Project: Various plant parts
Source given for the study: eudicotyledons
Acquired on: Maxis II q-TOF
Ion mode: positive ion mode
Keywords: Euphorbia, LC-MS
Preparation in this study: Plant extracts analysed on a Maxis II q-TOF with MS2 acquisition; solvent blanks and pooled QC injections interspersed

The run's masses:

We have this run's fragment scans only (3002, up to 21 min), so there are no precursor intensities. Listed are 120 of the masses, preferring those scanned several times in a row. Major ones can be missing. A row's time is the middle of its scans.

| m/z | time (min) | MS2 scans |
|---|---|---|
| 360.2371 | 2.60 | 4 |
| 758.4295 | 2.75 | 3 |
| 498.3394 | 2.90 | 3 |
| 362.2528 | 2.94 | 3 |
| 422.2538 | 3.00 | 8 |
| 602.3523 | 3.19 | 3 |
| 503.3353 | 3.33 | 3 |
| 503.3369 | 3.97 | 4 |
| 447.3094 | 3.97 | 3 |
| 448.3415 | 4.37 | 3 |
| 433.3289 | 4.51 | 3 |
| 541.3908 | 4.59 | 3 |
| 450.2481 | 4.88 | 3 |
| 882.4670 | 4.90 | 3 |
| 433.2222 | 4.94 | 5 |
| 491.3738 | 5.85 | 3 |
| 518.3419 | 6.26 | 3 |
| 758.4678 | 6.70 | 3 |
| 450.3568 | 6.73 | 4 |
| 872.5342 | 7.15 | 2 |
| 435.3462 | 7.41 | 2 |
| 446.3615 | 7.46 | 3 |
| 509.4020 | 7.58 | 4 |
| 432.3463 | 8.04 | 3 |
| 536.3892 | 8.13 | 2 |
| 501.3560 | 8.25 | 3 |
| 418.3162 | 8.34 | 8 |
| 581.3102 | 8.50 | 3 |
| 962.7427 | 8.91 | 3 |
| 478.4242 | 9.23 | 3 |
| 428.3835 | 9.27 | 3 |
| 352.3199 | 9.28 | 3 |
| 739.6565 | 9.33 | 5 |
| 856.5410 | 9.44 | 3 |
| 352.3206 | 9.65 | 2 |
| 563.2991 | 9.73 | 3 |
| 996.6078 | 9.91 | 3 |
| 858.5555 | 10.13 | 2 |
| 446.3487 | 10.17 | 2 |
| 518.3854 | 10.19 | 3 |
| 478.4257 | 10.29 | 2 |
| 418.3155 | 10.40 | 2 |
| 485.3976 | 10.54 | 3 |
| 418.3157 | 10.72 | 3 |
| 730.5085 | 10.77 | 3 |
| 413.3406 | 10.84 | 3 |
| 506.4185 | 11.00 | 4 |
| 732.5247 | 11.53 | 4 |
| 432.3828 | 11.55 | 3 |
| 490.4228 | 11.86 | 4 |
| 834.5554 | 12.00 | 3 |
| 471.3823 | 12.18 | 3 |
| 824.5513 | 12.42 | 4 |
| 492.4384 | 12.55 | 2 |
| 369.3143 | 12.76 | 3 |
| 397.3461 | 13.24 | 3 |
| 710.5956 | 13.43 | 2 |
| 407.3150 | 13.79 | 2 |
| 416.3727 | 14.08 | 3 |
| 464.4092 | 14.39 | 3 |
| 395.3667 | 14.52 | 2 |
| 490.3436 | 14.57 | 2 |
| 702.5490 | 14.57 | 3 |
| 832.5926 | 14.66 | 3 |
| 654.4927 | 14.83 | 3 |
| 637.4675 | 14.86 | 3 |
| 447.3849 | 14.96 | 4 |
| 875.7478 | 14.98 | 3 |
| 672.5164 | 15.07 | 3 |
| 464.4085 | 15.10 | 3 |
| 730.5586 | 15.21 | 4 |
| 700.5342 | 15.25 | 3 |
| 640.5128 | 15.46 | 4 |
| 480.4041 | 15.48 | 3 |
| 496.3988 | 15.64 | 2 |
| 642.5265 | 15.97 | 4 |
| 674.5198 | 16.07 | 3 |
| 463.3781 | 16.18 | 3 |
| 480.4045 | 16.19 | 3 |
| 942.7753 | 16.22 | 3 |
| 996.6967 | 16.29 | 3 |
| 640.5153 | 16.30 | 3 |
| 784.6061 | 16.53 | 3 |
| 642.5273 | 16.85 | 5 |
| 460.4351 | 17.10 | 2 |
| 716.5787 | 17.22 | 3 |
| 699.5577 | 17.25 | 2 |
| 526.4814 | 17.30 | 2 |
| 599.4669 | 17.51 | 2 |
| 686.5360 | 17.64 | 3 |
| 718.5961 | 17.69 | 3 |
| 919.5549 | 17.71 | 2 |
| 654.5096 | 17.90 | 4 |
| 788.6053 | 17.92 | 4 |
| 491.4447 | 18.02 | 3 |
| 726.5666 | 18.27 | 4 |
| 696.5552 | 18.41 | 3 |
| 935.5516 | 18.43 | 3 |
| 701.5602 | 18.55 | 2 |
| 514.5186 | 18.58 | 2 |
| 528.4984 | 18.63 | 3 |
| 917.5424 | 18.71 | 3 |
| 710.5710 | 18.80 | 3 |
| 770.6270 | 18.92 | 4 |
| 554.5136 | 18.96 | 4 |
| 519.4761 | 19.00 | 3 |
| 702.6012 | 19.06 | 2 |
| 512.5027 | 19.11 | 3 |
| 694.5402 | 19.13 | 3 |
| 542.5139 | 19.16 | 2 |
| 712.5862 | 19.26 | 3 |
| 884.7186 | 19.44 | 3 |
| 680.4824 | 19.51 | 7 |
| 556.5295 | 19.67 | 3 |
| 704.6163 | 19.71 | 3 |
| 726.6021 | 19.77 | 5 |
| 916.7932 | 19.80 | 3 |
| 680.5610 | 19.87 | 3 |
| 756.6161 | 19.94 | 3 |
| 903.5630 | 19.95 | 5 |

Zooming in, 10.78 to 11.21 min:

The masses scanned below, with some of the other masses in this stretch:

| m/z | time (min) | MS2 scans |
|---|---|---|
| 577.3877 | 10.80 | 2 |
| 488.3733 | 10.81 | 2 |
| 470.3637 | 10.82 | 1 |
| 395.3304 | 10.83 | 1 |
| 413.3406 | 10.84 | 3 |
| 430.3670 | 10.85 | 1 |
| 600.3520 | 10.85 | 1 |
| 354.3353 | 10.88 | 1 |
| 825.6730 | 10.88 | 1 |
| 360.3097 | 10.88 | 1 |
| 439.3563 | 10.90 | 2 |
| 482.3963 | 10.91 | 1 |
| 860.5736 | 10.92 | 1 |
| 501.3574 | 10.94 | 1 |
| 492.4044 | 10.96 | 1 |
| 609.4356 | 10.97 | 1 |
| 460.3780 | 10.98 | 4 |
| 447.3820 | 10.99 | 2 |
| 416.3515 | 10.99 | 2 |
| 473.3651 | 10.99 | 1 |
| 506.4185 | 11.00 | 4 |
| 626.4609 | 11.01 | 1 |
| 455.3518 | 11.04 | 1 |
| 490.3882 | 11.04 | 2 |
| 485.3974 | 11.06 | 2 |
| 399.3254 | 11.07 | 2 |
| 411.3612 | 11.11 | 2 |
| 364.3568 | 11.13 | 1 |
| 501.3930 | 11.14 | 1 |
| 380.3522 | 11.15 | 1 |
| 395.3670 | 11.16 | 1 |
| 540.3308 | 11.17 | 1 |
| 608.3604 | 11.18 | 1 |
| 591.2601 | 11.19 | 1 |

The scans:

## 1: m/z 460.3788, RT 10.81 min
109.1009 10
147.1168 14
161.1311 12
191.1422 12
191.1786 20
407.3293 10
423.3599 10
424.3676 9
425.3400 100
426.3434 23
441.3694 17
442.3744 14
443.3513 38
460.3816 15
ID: Likely formula C29H46O3 ([M+NH4]+, ion C29H50NO3+). Confidence 0.93.
Peak formulas, by exact mass:
  109.1009 = C8H13+
  191.1422 = C13H19O+
  191.1786 = C14H23+
  407.3293 = C29H43O+ (2 H2O + NH3 lost)
  425.3400 = C29H45O2+ (H2O + NH3 lost)
  443.3513 = C29H47O3+ (NH3 lost)
  460.3816 = precursor

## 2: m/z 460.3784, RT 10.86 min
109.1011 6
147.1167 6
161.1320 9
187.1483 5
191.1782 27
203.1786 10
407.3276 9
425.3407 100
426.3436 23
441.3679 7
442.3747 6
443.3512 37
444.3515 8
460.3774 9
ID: Likely formula C29H46O3 ([M+NH4]+, ion C29H50NO3+). Confidence 0.95.
Peak formulas, by exact mass:
  109.1011 = C8H13+
  187.1483 = C14H19+
  191.1782 = C14H23+
  203.1786 = C15H23+
  407.3276 = C29H43O+ (2 H2O + NH3 lost)
  425.3407 = C29H45O2+ (H2O + NH3 lost)
  443.3512 = C29H47O3+ (NH3 lost)
  460.3774 = precursor

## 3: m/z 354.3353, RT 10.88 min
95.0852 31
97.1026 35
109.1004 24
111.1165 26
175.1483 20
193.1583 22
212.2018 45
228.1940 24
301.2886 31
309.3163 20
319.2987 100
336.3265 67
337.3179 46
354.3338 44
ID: Composition C22H44NO2+; not identified further. Confidence 1.00.
Peak formulas, by exact mass:
  95.0852 = C7H11+
  97.1026 = C7H13+
  109.1004 = C8H13+
  111.1165 = C8H15+
  193.1583 = C13H21O+
  212.2018 = C13H26NO+ (C9H18O lost)
  228.1940 = C13H26NO2+ (C9H18 lost)
  301.2886 = C22H37+ (2 H2O + NH3 lost)
  309.3163 = C21H41O+ (CH3NO lost)
  319.2987 = C22H39O+ (H2O + NH3 lost)
  336.3265 = C22H42NO+ (H2O lost)
  354.3338 = precursor

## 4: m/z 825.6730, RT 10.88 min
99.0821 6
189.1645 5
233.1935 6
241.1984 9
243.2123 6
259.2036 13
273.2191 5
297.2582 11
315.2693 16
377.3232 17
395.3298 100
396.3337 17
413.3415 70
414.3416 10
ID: Tentative composition C56H89O4+. Confidence 0.54.
Peak formulas, by exact mass:
  99.0821 = C6H11O+
  189.1645 = C14H21+
  243.2123 = C18H27+
  259.2036 = C18H27O+
  273.2191 = C19H29O+
  297.2582 = C22H33+
  315.2693 = C22H35O+
  377.3232 = C28H41+
  395.3298 = C28H43O+
  413.3415 = C28H45O2+

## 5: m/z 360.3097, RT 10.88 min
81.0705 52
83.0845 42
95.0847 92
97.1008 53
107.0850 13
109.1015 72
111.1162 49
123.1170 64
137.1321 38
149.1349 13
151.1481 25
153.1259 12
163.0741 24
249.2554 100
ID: Likely formula C20H38O4 ([M+NH4]+, ion C20H42NO4+). Confidence 0.98. Likely class: Fatty Acyls.
Peak formulas, by exact mass:
  81.0705 = C6H9+
  83.0845 = C6H11+
  95.0847 = C7H11+
  97.1008 = C7H13+
  107.0850 = C8H11+
  109.1015 = C8H13+
  111.1162 = C8H15+
  137.1321 = C10H17+
  151.1481 = C11H19+
  153.1259 = C10H17O+
  249.2554 = C18H33+

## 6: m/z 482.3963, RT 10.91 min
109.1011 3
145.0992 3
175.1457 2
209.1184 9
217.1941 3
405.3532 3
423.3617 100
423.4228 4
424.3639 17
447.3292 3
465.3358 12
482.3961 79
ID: Tentative composition C32H52NO2+. Another ion of the same compound would help confirm this. Confidence 0.72.
Peak formulas, by exact mass:
  423.3617 = C30H47O+ (C2H5NO lost)
  482.3961 = precursor

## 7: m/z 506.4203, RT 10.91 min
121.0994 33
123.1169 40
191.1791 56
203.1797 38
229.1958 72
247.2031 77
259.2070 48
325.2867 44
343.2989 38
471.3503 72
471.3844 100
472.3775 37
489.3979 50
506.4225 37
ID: Tentative composition C31H56NO4+. Confidence 0.81.
Peak formulas, by exact mass:
  191.1791 = C14H23+
  203.1797 = C15H23+
  229.1958 = C17H25+
  247.2031 = C17H27O+
  259.2070 = C18H27O+
  343.2989 = C24H39O+ (C7H17NO3 lost)
  471.3844 = C31H51O3+ (H2O + NH3 lost)
  472.3775 = C30H50NO3+
  489.3979 = C31H53O4+ (NH3 lost)
  506.4225 = precursor
Ranked candidates for C31H52O4 [M+NH4]+:
  5% CC(=O)OC12CCC(C)(C)CC1C1C(O)CC3C4(C)CCC(O)C(C)(C)C4CCC3(C)C1(C)CC2
  4% CCOC(=O)C12CCC(C(C)O)C1C1CCC3C4(C)CCC(O)C(C)(C)C4CCC3(C)C1(C)CC2
  3% COC(=O)C12CCC(C(C)CO)C1C1CCC3C4(C)CCC(O)C(C)(C)C4CCC3(C)C1(C)CC2 (in silico)
  88% something else

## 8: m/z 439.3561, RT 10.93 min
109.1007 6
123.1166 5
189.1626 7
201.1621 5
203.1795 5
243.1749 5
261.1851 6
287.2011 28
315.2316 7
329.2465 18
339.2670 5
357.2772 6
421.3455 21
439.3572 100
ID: Composition C30H47O2+; not identified further. Confidence 1.00.
Peak formulas, by exact mass:
  109.1007 = C8H13+
  189.1626 = C14H21+
  201.1621 = C15H21+
  203.1795 = C15H23+
  243.1749 = C17H23O+ (C13H24O lost)
  261.1851 = C17H25O2+ (C13H22 lost)
  287.2011 = C19H27O2+ (C11H20 lost)
  315.2316 = C21H31O2+ (C9H16 lost)
  329.2465 = C22H33O2+ (C8H14 lost)
  339.2670 = C24H35O+ (C6H12O lost)
  357.2772 = C24H37O2+ (C6H10 lost)
  421.3455 = C30H45O+ (H2O lost)
  439.3572 = precursor

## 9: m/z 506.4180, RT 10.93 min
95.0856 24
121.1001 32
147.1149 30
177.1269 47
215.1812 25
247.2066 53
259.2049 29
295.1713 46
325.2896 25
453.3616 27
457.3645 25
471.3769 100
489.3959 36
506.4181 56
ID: Tentative composition C31H56NO4+. A better scan would help confirm this. Confidence 0.79.
Peak formulas, by exact mass:
  95.0856 = C7H11+
  177.1269 = C12H17O+
  215.1812 = C16H23+
  247.2066 = C17H27O+
  259.2049 = C18H27O+
  457.3645 = C30H49O3+
  471.3769 = C31H51O3+ (H2O + NH3 lost)
  489.3959 = C31H53O4+ (NH3 lost)
  506.4181 = precursor

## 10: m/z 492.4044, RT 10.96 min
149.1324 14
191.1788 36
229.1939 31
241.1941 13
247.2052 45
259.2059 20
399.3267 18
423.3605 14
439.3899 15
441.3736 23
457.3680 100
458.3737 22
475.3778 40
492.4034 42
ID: Likely formula C30H50O4 ([M+NH4]+, ion C30H54NO4+). Confidence 0.98.
Peak formulas, by exact mass:
  191.1788 = C14H23+
  229.1939 = C17H25+
  241.1941 = C18H25+
  247.2052 = C17H27O+
  259.2059 = C18H27O+
  399.3267 = C27H43O2+
  457.3680 = C30H49O3+ (H2O + NH3 lost)
  475.3778 = C30H51O4+ (NH3 lost)
  492.4034 = precursor

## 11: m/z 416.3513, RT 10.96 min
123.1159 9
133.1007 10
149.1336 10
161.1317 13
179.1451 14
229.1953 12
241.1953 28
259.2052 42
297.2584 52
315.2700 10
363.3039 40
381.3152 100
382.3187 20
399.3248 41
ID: Composition C27H46NO2+; not identified further. Confidence 1.00.
Peak formulas, by exact mass:
  229.1953 = C17H25+ (C10H21NO2 lost)
  241.1953 = C18H25+ (C9H21NO2 lost)
  259.2052 = C18H27O+ (C9H19NO lost)
  297.2584 = C22H33+ (C5H13NO2 lost)
  315.2700 = C22H35O+ (C5H11NO lost)
  363.3039 = C27H39+ (2 H2O + NH3 lost)
  381.3152 = C27H41O+ (H2O + NH3 lost)
  399.3248 = C27H43O2+ (NH3 lost)

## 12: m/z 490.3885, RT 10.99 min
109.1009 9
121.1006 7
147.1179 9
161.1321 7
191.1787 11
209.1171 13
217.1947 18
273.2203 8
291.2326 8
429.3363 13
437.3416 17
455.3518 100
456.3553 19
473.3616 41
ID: Composition C30H52NO4+; not identified further. Confidence 1.00.
Peak formulas, by exact mass:
  109.1009 = C8H13+
  191.1787 = C14H23+
  209.1171 = C12H17O3+
  217.1947 = C16H25+
  273.2203 = C19H29O+
  291.2326 = C19H31O2+ (C11H21NO2 lost)
  429.3363 = C28H45O3+ (C2H7NO lost)
  437.3416 = C30H45O2+ (2 H2O + NH3 lost)
  455.3518 = C30H47O3+ (H2O + NH3 lost)
  473.3616 = C30H49O4+ (NH3 lost)

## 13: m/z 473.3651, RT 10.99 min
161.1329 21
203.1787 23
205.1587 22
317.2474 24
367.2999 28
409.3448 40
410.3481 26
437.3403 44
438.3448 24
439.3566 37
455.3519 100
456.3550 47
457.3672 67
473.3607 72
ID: Composition C30H49O4+; not identified further. Another ion of the same compound would help confirm this. Confidence 0.91.
Peak formulas, by exact mass:
  203.1787 = C15H23+
  205.1587 = C14H21O+
  317.2474 = C21H33O2+ (C9H16O2 lost)
  367.2999 = C26H39O+ (C4H10O3 lost)
  409.3448 = C29H45O+ (CH2O2 + H2O lost)
  437.3403 = C30H45O2+ (2 H2O lost)
  455.3519 = C30H47O3+ (H2O lost)
  473.3607 = precursor

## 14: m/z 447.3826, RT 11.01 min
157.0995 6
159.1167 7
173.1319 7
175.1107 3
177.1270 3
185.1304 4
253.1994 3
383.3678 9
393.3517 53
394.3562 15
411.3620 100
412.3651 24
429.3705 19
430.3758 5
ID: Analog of cholestan-6-oxo-3,5-diol (LMST01010126) (CC(C)CCCC(C)C1CCC2C3CC(=O)C4(O)CC(O)CCC4(C)C3CCC12C); mass difference +28.0313, +C2H4. That gives C29H50O3 ([M+H]+). Treat the relationship as a lead only.
Peak formulas, by exact mass:
  157.0995 = C12H13+
  173.1319 = C13H17+
  175.1107 = C12H15O+
  177.1270 = C12H17O+
  185.1304 = C14H17+
  383.3678 = C28H47+ (CH2O2 + H2O lost)
  393.3517 = C29H45+ (3 H2O lost)
  411.3620 = C29H47O+ (2 H2O lost)
  429.3705 = C29H49O2+ (H2O lost)

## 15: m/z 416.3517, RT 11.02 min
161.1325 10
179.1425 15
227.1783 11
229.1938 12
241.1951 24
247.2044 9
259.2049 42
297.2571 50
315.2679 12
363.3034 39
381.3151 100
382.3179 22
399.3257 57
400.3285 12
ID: Likely formula C27H42O2 ([M+NH4]+, ion C27H46NO2+). Confidence 0.99.
Peak formulas, by exact mass:
  179.1425 = C12H19O+
  227.1783 = C17H23+ (C10H23NO2 lost)
  229.1938 = C17H25+ (C10H21NO2 lost)
  241.1951 = C18H25+ (C9H21NO2 lost)
  247.2044 = C17H27O+ (C10H19NO lost)
  259.2049 = C18H27O+ (C9H19NO lost)
  297.2571 = C22H33+ (C5H13NO2 lost)
  315.2679 = C22H35O+ (C5H11NO lost)
  363.3034 = C27H39+ (2 H2O + NH3 lost)
  381.3151 = C27H41O+ (H2O + NH3 lost)
  399.3257 = C27H43O2+ (NH3 lost)

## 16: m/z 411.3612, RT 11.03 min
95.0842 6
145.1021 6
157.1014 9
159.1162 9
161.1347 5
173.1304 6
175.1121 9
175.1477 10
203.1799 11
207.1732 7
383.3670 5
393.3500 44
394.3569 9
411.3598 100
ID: Composition C29H47O+; not identified further. Confidence 0.97.
Peak formulas, by exact mass:
  95.0842 = C7H11+
  145.1021 = C11H13+
  157.1014 = C12H13+
  173.1304 = C13H17+
  175.1121 = C12H15O+
  203.1799 = C15H23+
  207.1732 = C14H23O+
  383.3670 = C28H47+ (CO lost)
  393.3500 = C29H45+ (H2O lost)
  411.3598 = precursor

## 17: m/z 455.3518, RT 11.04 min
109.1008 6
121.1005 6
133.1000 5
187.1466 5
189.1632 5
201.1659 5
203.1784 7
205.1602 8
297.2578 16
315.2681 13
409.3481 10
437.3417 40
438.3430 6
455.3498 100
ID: Composition C30H47O3+; not identified further. Confidence 0.99.
Peak formulas, by exact mass:
  109.1008 = C8H13+
  187.1466 = C14H19+
  189.1632 = C14H21+
  203.1784 = C15H23+
  205.1602 = C14H21O+
  297.2578 = C22H33+ (C8H14O3 lost)
  315.2681 = C22H35O+ (C8H12O2 lost)
  409.3481 = C29H45O+ (CH2O2 lost)
  437.3417 = C30H45O2+ (H2O lost)
  455.3498 = precursor

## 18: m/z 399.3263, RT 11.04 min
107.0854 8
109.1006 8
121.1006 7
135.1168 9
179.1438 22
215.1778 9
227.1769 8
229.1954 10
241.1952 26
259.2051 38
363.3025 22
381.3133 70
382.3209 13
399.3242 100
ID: Comes out with scan 15, and together they fit one molecule, C27H42O2, as [M+NH4]+ there and [M+H]+ here. So this ion is probably C27H43O2+.
Peak formulas, by exact mass:
  107.0854 = C8H11+
  109.1006 = C8H13+
  179.1438 = C12H19O+
  215.1778 = C16H23+ (C11H20O2 lost)
  227.1769 = C17H23+ (C10H20O2 lost)
  229.1954 = C17H25+ (C10H18O2 lost)
  241.1952 = C18H25+ (C9H18O2 lost)
  259.2051 = C18H27O+ (C9H16O lost)
  363.3025 = C27H39+ (2 H2O lost)
  381.3133 = C27H41O+ (H2O lost)
  399.3242 = precursor

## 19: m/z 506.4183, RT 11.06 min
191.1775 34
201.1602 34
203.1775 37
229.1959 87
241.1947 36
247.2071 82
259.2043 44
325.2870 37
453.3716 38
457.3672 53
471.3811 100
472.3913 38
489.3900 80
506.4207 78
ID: Tentative composition C31H56NO4+. A better scan would help confirm this. Confidence 0.79.
Peak formulas, by exact mass:
  191.1775 = C14H23+
  203.1775 = C15H23+
  229.1959 = C17H25+
  241.1947 = C18H25+
  247.2071 = C17H27O+
  259.2043 = C18H27O+
  453.3716 = C31H49O2+ (2 H2O + NH3 lost)
  457.3672 = C30H49O3+
  471.3811 = C31H51O3+ (H2O + NH3 lost)
  489.3900 = C31H53O4+ (NH3 lost)
  506.4207 = precursor

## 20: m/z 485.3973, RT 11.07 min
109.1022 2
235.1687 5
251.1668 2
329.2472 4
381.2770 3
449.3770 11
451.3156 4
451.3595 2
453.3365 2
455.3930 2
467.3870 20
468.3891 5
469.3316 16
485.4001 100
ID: Tentative composition C32H53O3+. Confidence 0.56.
Peak formulas, by exact mass:
  109.1022 = C8H13+
  235.1687 = C15H23O2+
  329.2472 = C22H33O2+ (C10H20O lost)
  449.3770 = C32H49O+ (2 H2O lost)
  451.3595 = C31H47O2+
  467.3870 = C32H51O2+ (H2O lost)
  485.4001 = precursor

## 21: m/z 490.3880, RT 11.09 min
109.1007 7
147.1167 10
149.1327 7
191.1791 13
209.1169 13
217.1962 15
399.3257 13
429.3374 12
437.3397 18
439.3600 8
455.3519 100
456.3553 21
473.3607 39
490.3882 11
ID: Composition C30H52NO4+; not identified further. Confidence 1.00.
Peak formulas, by exact mass:
  109.1007 = C8H13+
  191.1791 = C14H23+
  209.1169 = C12H17O3+
  217.1962 = C16H25+
  399.3257 = C27H43O2+ (C3H9NO2 lost)
  429.3374 = C28H45O3+ (C2H7NO lost)
  437.3397 = C30H45O2+ (2 H2O + NH3 lost)
  455.3519 = C30H47O3+ (H2O + NH3 lost)
  473.3607 = C30H49O4+ (NH3 lost)
  490.3882 = precursor

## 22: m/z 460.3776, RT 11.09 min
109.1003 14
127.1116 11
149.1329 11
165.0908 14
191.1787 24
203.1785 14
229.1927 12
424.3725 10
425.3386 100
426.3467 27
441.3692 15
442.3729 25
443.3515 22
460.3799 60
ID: Likely formula C29H46O3 ([M+NH4]+, ion C29H50NO3+). A better scan would help confirm this. Confidence 0.85.
Peak formulas, by exact mass:
  109.1003 = C8H13+
  127.1116 = C8H15O+
  165.0908 = C10H13O2+
  191.1787 = C14H23+
  203.1785 = C15H23+
  229.1927 = C17H25+
  425.3386 = C29H45O2+ (H2O + NH3 lost)
  443.3515 = C29H47O3+ (NH3 lost)
  460.3799 = precursor

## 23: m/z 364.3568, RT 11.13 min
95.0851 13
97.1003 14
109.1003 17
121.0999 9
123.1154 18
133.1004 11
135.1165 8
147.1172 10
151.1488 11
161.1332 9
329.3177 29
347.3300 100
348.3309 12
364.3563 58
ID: Composition C24H46NO+; not identified further. Confidence 0.98.
Peak formulas, by exact mass:
  95.0851 = C7H11+
  97.1003 = C7H13+
  109.1003 = C8H13+
  151.1488 = C11H19+
  329.3177 = C24H41+ (H2O + NH3 lost)
  347.3300 = C24H43O+ (NH3 lost)
  364.3563 = precursor

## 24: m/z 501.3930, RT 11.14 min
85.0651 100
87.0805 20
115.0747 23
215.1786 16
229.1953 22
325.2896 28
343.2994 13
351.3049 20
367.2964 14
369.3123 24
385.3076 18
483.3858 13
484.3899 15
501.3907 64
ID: Tentative composition C32H53O4+. Confidence 0.80.
Peak formulas, by exact mass:
  85.0651 = C5H9O+
  87.0805 = C5H11O+
  115.0747 = C6H11O2+
  215.1786 = C16H23+
  229.1953 = C17H25+
  325.2896 = C24H37+ (C8H16O4 lost)
  343.2994 = C24H39O+ (C8H14O3 lost)
  351.3049 = C26H39+ (C6H14O4 lost)
  367.2964 = C26H39O+ (C6H14O3 lost)
  369.3123 = C26H41O+ (C6H12O3 lost)
  385.3076 = C26H41O2+ (C6H12O2 lost)
  483.3858 = C32H51O3+ (H2O lost)
  501.3907 = precursor

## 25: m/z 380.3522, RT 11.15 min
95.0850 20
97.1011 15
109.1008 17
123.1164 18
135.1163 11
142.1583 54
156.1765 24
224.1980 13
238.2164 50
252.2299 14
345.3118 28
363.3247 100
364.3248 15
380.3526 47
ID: Composition C24H46NO2+; not identified further. Confidence 0.97.
Peak formulas, by exact mass:
  95.0850 = C7H11+
  97.1011 = C7H13+
  109.1008 = C8H13+
  142.1583 = C9H20N+
  224.1980 = C14H26NO+ (C10H20O lost)
  238.2164 = C15H28NO+ (C9H18O lost)
  252.2299 = C16H30NO+ (C8H16O lost)
  345.3118 = C24H41O+ (H2O + NH3 lost)
  363.3247 = C24H43O2+ (NH3 lost)
  380.3526 = precursor

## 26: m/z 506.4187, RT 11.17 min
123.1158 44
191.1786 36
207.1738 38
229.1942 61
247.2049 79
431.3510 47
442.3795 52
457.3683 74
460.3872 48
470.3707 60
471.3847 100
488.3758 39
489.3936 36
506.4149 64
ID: Formula candidates: C31H56NO4+ 0.74. Assuming C31H56NO4+: fragment formulas: 489.3936 C31H53O4+, 471.3847 C31H51O3+, 457.3683 C30H49O3+, 431.3510 C28H47O3+, 247.2049 C17H27O+, 229.1942 C17H25+, 207.1738 C14H23O+, 191.1786 C14H23+. Losses from the precursor: NH3 to 489.3936, H2O + NH3 to 471.3847.

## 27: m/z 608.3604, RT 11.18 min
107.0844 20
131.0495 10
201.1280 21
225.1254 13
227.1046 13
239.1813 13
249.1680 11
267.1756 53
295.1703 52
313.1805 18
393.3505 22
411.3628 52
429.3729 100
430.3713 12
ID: Formula candidates: C33H54NO7S+ 0.21.

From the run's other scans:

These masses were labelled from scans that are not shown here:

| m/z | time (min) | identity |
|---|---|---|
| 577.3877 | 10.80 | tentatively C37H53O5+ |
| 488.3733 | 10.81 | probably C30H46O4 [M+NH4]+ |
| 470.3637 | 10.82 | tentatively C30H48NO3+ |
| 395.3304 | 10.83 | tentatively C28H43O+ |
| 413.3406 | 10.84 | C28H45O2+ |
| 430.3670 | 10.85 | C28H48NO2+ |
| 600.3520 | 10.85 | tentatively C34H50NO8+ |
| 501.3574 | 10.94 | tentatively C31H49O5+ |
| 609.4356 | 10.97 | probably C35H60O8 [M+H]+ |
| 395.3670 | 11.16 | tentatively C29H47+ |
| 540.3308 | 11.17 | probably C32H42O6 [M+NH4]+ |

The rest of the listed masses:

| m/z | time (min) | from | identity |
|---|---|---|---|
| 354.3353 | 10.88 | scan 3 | C22H44NO2+ |
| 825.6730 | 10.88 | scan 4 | tentatively C56H89O4+ |
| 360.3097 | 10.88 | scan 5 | probably C20H38O4 [M+NH4]+ |
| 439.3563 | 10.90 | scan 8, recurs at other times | C30H47O2+ (perhaps background, or a peak's tail) |
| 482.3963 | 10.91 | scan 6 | tentatively C32H52NO2+ |
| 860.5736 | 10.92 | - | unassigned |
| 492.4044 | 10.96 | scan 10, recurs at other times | probably C30H50O4 [M+NH4]+ (perhaps background, or a peak's tail) |
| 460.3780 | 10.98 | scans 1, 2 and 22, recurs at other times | probably C29H46O3 [M+NH4]+ (perhaps background, or a peak's tail) |
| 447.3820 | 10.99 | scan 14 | probably C29H50O3 [M+H]+ |
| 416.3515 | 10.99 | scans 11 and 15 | probably C27H42O2 [M+NH4]+ |
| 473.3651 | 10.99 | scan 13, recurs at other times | probably C30H49O4+ (perhaps background, or a peak's tail) |
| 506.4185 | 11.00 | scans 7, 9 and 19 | tentatively C31H56NO4+ |
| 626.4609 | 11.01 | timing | probably [M+NH4]+ of the molecule that gives 609.4356 (C35H60O8) |
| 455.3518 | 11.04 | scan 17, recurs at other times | C30H47O3+ (perhaps background, or a peak's tail) |
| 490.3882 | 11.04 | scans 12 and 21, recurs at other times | C30H52NO4+ (perhaps background, or a peak's tail) |
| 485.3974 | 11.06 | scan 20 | tentatively C32H53O3+ |
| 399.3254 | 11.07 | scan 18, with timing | probably [M+H]+ of the molecule that gives 416.3515 (C27H42O2) |
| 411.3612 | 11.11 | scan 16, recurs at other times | C29H47O+ (perhaps background, or a peak's tail) |
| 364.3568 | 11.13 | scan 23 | C24H46NO+ |
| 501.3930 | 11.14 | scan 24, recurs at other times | tentatively C32H53O4+ (perhaps background, or a peak's tail) |
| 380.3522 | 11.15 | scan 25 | C24H46NO2+ |
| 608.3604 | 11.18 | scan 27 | unassigned |
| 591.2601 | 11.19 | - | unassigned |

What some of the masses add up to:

- At 10.97 min, 2 masses probably come from one molecule, C35H60O8: 609.4356 [M+H]+ and 626.4609 [M+NH4]+.
- At 10.99 min, 2 masses probably come from one molecule, C27H42O2: 416.3515 [M+NH4]+ and 399.3254 [M+H]+.